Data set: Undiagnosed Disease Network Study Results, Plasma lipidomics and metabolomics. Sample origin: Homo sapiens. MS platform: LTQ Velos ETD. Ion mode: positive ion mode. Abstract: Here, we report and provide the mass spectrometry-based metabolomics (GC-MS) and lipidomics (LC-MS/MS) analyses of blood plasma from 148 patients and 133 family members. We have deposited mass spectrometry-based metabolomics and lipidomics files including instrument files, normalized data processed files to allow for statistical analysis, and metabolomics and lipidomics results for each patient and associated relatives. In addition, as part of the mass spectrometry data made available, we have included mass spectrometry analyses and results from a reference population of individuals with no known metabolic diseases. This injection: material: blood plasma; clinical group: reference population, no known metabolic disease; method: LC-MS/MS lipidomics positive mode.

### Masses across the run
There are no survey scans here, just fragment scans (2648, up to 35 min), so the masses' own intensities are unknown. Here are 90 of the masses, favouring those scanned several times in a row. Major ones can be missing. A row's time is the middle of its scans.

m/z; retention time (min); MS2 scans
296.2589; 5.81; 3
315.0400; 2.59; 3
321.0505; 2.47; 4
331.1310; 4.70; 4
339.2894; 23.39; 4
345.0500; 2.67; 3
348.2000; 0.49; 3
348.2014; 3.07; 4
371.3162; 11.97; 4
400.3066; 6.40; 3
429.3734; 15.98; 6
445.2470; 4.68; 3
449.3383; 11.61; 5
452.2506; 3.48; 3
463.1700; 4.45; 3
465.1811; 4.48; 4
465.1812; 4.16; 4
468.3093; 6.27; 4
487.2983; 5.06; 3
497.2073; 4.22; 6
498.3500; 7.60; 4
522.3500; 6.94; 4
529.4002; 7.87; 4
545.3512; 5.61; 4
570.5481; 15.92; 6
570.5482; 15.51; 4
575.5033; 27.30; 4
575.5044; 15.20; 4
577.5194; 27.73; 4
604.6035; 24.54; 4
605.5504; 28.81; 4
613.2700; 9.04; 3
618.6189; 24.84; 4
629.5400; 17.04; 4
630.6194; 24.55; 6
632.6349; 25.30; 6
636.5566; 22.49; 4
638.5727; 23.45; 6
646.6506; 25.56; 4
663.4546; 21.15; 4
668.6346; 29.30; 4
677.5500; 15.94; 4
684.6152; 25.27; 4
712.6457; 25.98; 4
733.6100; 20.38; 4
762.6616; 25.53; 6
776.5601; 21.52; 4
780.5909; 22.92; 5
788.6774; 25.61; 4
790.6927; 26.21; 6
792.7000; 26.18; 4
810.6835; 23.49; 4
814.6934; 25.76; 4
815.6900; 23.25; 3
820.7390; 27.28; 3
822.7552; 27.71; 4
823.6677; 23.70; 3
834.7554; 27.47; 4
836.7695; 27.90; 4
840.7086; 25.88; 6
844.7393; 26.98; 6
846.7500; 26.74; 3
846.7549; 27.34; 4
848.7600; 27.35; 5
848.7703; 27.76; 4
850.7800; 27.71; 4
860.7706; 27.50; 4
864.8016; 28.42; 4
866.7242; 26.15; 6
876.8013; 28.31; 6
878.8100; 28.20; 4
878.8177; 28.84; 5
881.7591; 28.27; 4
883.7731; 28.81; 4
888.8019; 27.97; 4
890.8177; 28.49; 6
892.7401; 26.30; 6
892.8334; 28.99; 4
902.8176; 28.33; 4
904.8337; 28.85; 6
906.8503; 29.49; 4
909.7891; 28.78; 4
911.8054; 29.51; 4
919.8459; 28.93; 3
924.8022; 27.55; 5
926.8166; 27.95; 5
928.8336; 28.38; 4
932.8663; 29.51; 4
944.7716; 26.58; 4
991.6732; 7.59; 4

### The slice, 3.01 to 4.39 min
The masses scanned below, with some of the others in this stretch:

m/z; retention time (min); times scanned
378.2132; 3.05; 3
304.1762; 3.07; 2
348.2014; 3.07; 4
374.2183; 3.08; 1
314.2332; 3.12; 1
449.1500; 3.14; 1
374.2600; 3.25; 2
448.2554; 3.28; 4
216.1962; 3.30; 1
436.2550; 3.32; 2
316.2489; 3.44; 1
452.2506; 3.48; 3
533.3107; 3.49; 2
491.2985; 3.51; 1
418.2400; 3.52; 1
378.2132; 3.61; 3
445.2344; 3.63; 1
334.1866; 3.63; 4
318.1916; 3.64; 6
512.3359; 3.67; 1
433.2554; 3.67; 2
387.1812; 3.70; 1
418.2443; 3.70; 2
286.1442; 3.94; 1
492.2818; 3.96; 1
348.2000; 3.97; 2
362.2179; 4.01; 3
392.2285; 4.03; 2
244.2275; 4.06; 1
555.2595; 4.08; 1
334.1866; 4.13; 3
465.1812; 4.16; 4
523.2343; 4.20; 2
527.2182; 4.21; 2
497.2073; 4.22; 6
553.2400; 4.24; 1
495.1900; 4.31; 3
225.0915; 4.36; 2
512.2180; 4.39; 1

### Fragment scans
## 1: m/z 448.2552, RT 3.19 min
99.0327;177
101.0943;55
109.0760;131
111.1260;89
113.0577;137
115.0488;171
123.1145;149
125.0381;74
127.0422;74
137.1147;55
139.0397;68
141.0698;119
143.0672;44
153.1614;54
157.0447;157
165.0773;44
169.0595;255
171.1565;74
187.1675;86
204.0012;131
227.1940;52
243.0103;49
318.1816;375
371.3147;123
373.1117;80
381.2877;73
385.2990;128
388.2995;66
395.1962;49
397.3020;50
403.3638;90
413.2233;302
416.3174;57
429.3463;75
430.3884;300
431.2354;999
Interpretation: Ion formula probably C21H38NO9+. This scan alone may not settle the call. Much of the strong signal is not assigned to this ion.

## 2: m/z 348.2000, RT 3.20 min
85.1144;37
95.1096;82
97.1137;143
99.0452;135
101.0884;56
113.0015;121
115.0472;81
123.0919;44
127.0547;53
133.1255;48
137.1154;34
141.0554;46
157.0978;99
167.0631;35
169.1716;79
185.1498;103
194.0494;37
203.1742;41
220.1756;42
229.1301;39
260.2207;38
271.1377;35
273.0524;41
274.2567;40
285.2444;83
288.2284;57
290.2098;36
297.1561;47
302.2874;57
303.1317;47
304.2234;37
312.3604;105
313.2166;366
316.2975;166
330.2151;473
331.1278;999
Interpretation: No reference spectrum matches. Formula: undetermined. Small ions: 157.0978 C7H13N2O2+, 127.0547 C10H7+.

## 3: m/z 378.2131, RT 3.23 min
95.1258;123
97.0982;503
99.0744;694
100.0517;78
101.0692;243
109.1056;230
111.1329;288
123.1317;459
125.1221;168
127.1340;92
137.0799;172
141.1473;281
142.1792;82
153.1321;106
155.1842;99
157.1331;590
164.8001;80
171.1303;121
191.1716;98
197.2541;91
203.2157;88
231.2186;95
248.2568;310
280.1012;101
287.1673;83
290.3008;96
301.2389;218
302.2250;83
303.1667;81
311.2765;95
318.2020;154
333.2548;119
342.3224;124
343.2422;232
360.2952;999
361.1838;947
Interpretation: Ion formula probably C17H32NO8+. This scan alone may not settle the call. Much of the strong signal is not assigned to this ion.

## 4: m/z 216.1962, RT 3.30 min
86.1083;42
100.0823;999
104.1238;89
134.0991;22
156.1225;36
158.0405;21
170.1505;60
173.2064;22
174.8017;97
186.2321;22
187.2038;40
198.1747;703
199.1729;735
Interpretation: Ion formula probably C12H26NO2+. Much of the strong signal is not assigned to this ion.

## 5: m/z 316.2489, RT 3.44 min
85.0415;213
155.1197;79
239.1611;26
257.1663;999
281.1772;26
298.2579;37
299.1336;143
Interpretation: Ion formula C17H34NO4+; adduct and structure open. This scan alone may not settle the call. Much of the strong signal is not assigned to this ion.

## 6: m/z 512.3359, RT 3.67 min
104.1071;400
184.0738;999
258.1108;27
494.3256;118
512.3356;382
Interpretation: Tentatively the lipid LPC 16:0;O (C24H50NO8P, [M+H]+). (p = 0.99).
Annotated peaks: m/z 104.1071 C5H14NO+; m/z 184.0738 C5H15NO4P+; m/z 494.3256 C24H49NO7P+; m/z 512.3356 C24H51NO8P+ precursor

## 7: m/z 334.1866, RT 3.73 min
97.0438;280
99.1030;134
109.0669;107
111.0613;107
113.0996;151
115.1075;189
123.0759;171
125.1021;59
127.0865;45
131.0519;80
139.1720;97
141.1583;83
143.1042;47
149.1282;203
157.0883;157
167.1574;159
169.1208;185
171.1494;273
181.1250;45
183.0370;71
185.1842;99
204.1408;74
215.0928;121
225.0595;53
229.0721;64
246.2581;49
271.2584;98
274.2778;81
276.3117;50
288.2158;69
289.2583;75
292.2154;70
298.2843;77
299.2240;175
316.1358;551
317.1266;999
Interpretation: Ion formula C15H28NO7+; adduct and structure open. This scan alone may not settle the call. Much of the strong signal is not assigned to this ion.

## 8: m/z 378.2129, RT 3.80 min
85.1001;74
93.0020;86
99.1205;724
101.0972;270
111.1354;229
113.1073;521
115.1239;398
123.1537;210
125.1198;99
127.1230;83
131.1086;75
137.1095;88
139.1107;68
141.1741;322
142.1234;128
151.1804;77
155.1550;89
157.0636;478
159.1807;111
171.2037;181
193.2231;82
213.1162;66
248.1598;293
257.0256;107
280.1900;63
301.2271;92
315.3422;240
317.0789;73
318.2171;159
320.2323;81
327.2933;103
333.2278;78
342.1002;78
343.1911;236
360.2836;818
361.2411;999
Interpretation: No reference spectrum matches. Formula: undetermined. Small ions: 155.1550 C9H19N2+, 142.1234 C8H16NO+, 127.1230 C7H15N2+, 115.1239 C6H15N2+, 113.1073 C6H13N2+.

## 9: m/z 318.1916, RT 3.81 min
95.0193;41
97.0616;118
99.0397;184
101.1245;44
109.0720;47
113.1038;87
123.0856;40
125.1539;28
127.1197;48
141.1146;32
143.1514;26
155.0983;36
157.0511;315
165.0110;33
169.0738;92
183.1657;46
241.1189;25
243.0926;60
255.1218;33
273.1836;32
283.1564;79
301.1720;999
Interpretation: Ion formula probably C15H28NO6+. This scan alone may not settle the call. Much of the strong signal is not assigned to this ion.

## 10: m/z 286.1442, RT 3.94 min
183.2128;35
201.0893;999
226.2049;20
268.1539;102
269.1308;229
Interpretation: Ion formula probably C17H20NO3+. This scan alone may not settle the call.

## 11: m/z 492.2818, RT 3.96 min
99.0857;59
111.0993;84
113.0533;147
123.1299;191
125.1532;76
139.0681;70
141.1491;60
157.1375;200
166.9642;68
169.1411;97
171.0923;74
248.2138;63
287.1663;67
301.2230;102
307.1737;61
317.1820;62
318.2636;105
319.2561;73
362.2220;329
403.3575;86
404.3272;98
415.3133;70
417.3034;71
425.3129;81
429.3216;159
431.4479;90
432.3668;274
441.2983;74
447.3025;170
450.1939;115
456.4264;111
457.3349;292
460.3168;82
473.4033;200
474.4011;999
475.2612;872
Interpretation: Ion formula probably C23H42NO10+. This scan alone may not settle the call. Much of the strong signal is not assigned to this ion.

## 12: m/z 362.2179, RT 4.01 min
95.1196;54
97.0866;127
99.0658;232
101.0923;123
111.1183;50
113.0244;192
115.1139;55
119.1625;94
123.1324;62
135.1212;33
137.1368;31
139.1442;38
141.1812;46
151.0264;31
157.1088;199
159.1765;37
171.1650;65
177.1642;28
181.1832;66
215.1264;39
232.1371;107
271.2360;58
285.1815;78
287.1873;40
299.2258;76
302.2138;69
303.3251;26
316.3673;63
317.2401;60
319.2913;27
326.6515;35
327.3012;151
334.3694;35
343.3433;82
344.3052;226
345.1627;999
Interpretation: Ion formula C17H32NO7+; adduct and structure open. This scan alone may not settle the call.

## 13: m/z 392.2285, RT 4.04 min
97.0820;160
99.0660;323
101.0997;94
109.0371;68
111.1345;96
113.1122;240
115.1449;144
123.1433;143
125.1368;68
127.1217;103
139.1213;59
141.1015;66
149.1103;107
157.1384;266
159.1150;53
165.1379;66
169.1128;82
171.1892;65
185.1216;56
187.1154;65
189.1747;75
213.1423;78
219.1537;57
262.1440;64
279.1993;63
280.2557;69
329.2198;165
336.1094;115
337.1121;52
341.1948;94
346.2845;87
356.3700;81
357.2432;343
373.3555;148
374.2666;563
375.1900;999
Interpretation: Ion formula probably C18H34NO8+. This scan alone may not settle the call.

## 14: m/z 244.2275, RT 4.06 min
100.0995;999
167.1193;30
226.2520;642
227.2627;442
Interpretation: Ion formula probably C14H30NO2+. Much of the strong signal is not assigned to this ion.

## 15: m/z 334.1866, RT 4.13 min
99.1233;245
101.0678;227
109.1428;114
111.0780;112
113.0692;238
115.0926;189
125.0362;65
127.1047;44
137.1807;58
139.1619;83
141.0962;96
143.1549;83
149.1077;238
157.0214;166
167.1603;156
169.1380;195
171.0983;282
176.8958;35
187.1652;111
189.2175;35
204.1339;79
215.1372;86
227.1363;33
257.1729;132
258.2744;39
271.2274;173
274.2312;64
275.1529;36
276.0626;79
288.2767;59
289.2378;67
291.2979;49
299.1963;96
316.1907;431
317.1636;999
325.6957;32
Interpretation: Ion formula C15H28NO7+; adduct and structure open. This scan alone may not settle the call.

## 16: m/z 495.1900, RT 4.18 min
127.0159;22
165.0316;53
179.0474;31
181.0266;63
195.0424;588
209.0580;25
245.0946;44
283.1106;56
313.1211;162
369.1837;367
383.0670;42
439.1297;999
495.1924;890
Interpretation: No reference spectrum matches. Tentative formulas, best first: C21H37O9P2+ 0.44.

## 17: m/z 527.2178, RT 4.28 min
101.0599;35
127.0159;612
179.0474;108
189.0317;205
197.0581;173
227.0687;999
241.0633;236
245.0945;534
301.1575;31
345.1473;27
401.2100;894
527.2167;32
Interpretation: Likely formula C22H40O10P2 ([M+H]+, ion C22H41O10P2+). (p = 0.81).
Annotated peaks: m/z 127.0159 C2H8O4P+; m/z 179.0474 C6H12O4P+; m/z 189.0317 C7H10O4P+; m/z 197.0581 C6H14O5P+; m/z 227.0687 C7H16O6P+; m/z 241.0633 C11H14O4P+; m/z 245.0945 C11H18O4P+; m/z 401.2100 C20H34O6P+; m/z 527.2167 C22H41O10P2+ precursor
Candidates for C22H40O10P2 [M+H]+, with the chance of each: COP(=O)(OC)OCC(CO)(CO)COP(=O)(OC)Oc1ccc(C(C)(C)C)cc1C(C)(C)C (in silico) (14%); none of these (86%)

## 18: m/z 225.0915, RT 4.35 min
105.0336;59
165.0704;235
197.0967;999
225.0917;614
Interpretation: [M+H-H2O]+ of C15H14O3; best candidate, uncertain: methyl 2-hydroxy-2,2-diphenylacetate, COC(=O)C(O)(c1ccccc1)c1ccccc1. (p = 0.69).
Annotated peaks: m/z 105.0336 C7H5O+; m/z 165.0704 C13H9+; m/z 197.0967 C14H13O+; m/z 225.0917 C15H13O2+ precursor
Candidates for C15H14O3 [M+H-H2O]+, with the chance of each: methyl 2-hydroxy-2,2-diphenylacetate, COC(=O)C(O)(c1ccccc1)c1ccccc1 (69%); none of these (31%)

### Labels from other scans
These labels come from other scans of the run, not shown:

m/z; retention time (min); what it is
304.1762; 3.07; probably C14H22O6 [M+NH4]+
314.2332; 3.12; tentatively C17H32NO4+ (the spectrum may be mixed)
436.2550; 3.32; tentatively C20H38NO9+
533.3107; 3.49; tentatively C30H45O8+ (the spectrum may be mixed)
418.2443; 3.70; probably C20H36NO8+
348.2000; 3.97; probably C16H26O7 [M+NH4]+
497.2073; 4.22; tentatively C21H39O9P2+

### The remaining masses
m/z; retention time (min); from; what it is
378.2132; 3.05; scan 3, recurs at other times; tentatively C17H32NO8+ (the spectrum may be mixed) (perhaps background, or a peak's tail)
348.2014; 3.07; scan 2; unknown
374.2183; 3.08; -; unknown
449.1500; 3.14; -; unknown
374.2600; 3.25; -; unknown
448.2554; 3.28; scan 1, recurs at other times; tentatively C21H38NO9+ (the spectrum may be mixed) (perhaps background, or a peak's tail)
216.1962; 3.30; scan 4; tentatively C12H26NO2+ (the spectrum may be mixed)
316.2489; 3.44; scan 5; probably C17H34NO4+ (the spectrum may be mixed)
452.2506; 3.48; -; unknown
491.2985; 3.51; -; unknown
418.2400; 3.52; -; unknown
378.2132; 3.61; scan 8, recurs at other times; unknown (perhaps background, or a peak's tail)
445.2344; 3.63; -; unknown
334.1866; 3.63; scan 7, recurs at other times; probably C15H28NO7+ (the spectrum may be mixed) (perhaps background, or a peak's tail)
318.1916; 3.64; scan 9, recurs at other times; tentatively C15H28NO6+ (the spectrum may be mixed) (perhaps background, or a peak's tail)
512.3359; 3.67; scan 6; tentatively LPC 16:0;O, C24H50NO8P [M+H]+
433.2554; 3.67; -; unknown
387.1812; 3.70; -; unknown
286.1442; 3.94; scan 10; tentatively C17H20NO3+
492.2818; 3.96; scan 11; tentatively C23H42NO10+ (the spectrum may be mixed)
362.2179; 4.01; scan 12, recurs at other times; probably C17H32NO7+ (perhaps background, or a peak's tail)
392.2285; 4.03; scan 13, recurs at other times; tentatively C18H34NO8+ (perhaps background, or a peak's tail)
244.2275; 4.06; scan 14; tentatively C14H30NO2+ (the spectrum may be mixed)
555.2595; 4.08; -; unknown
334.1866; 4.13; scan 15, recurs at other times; probably C15H28NO7+ (perhaps background, or a peak's tail)
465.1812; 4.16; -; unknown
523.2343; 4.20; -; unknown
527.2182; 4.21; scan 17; probably C22H40O10P2 [M+H]+
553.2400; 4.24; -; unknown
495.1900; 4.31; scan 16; unknown
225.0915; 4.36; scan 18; tentatively methyl 2-hydroxy-2,2-diphenylacetate, C15H14O3 [M+H-H2O]+
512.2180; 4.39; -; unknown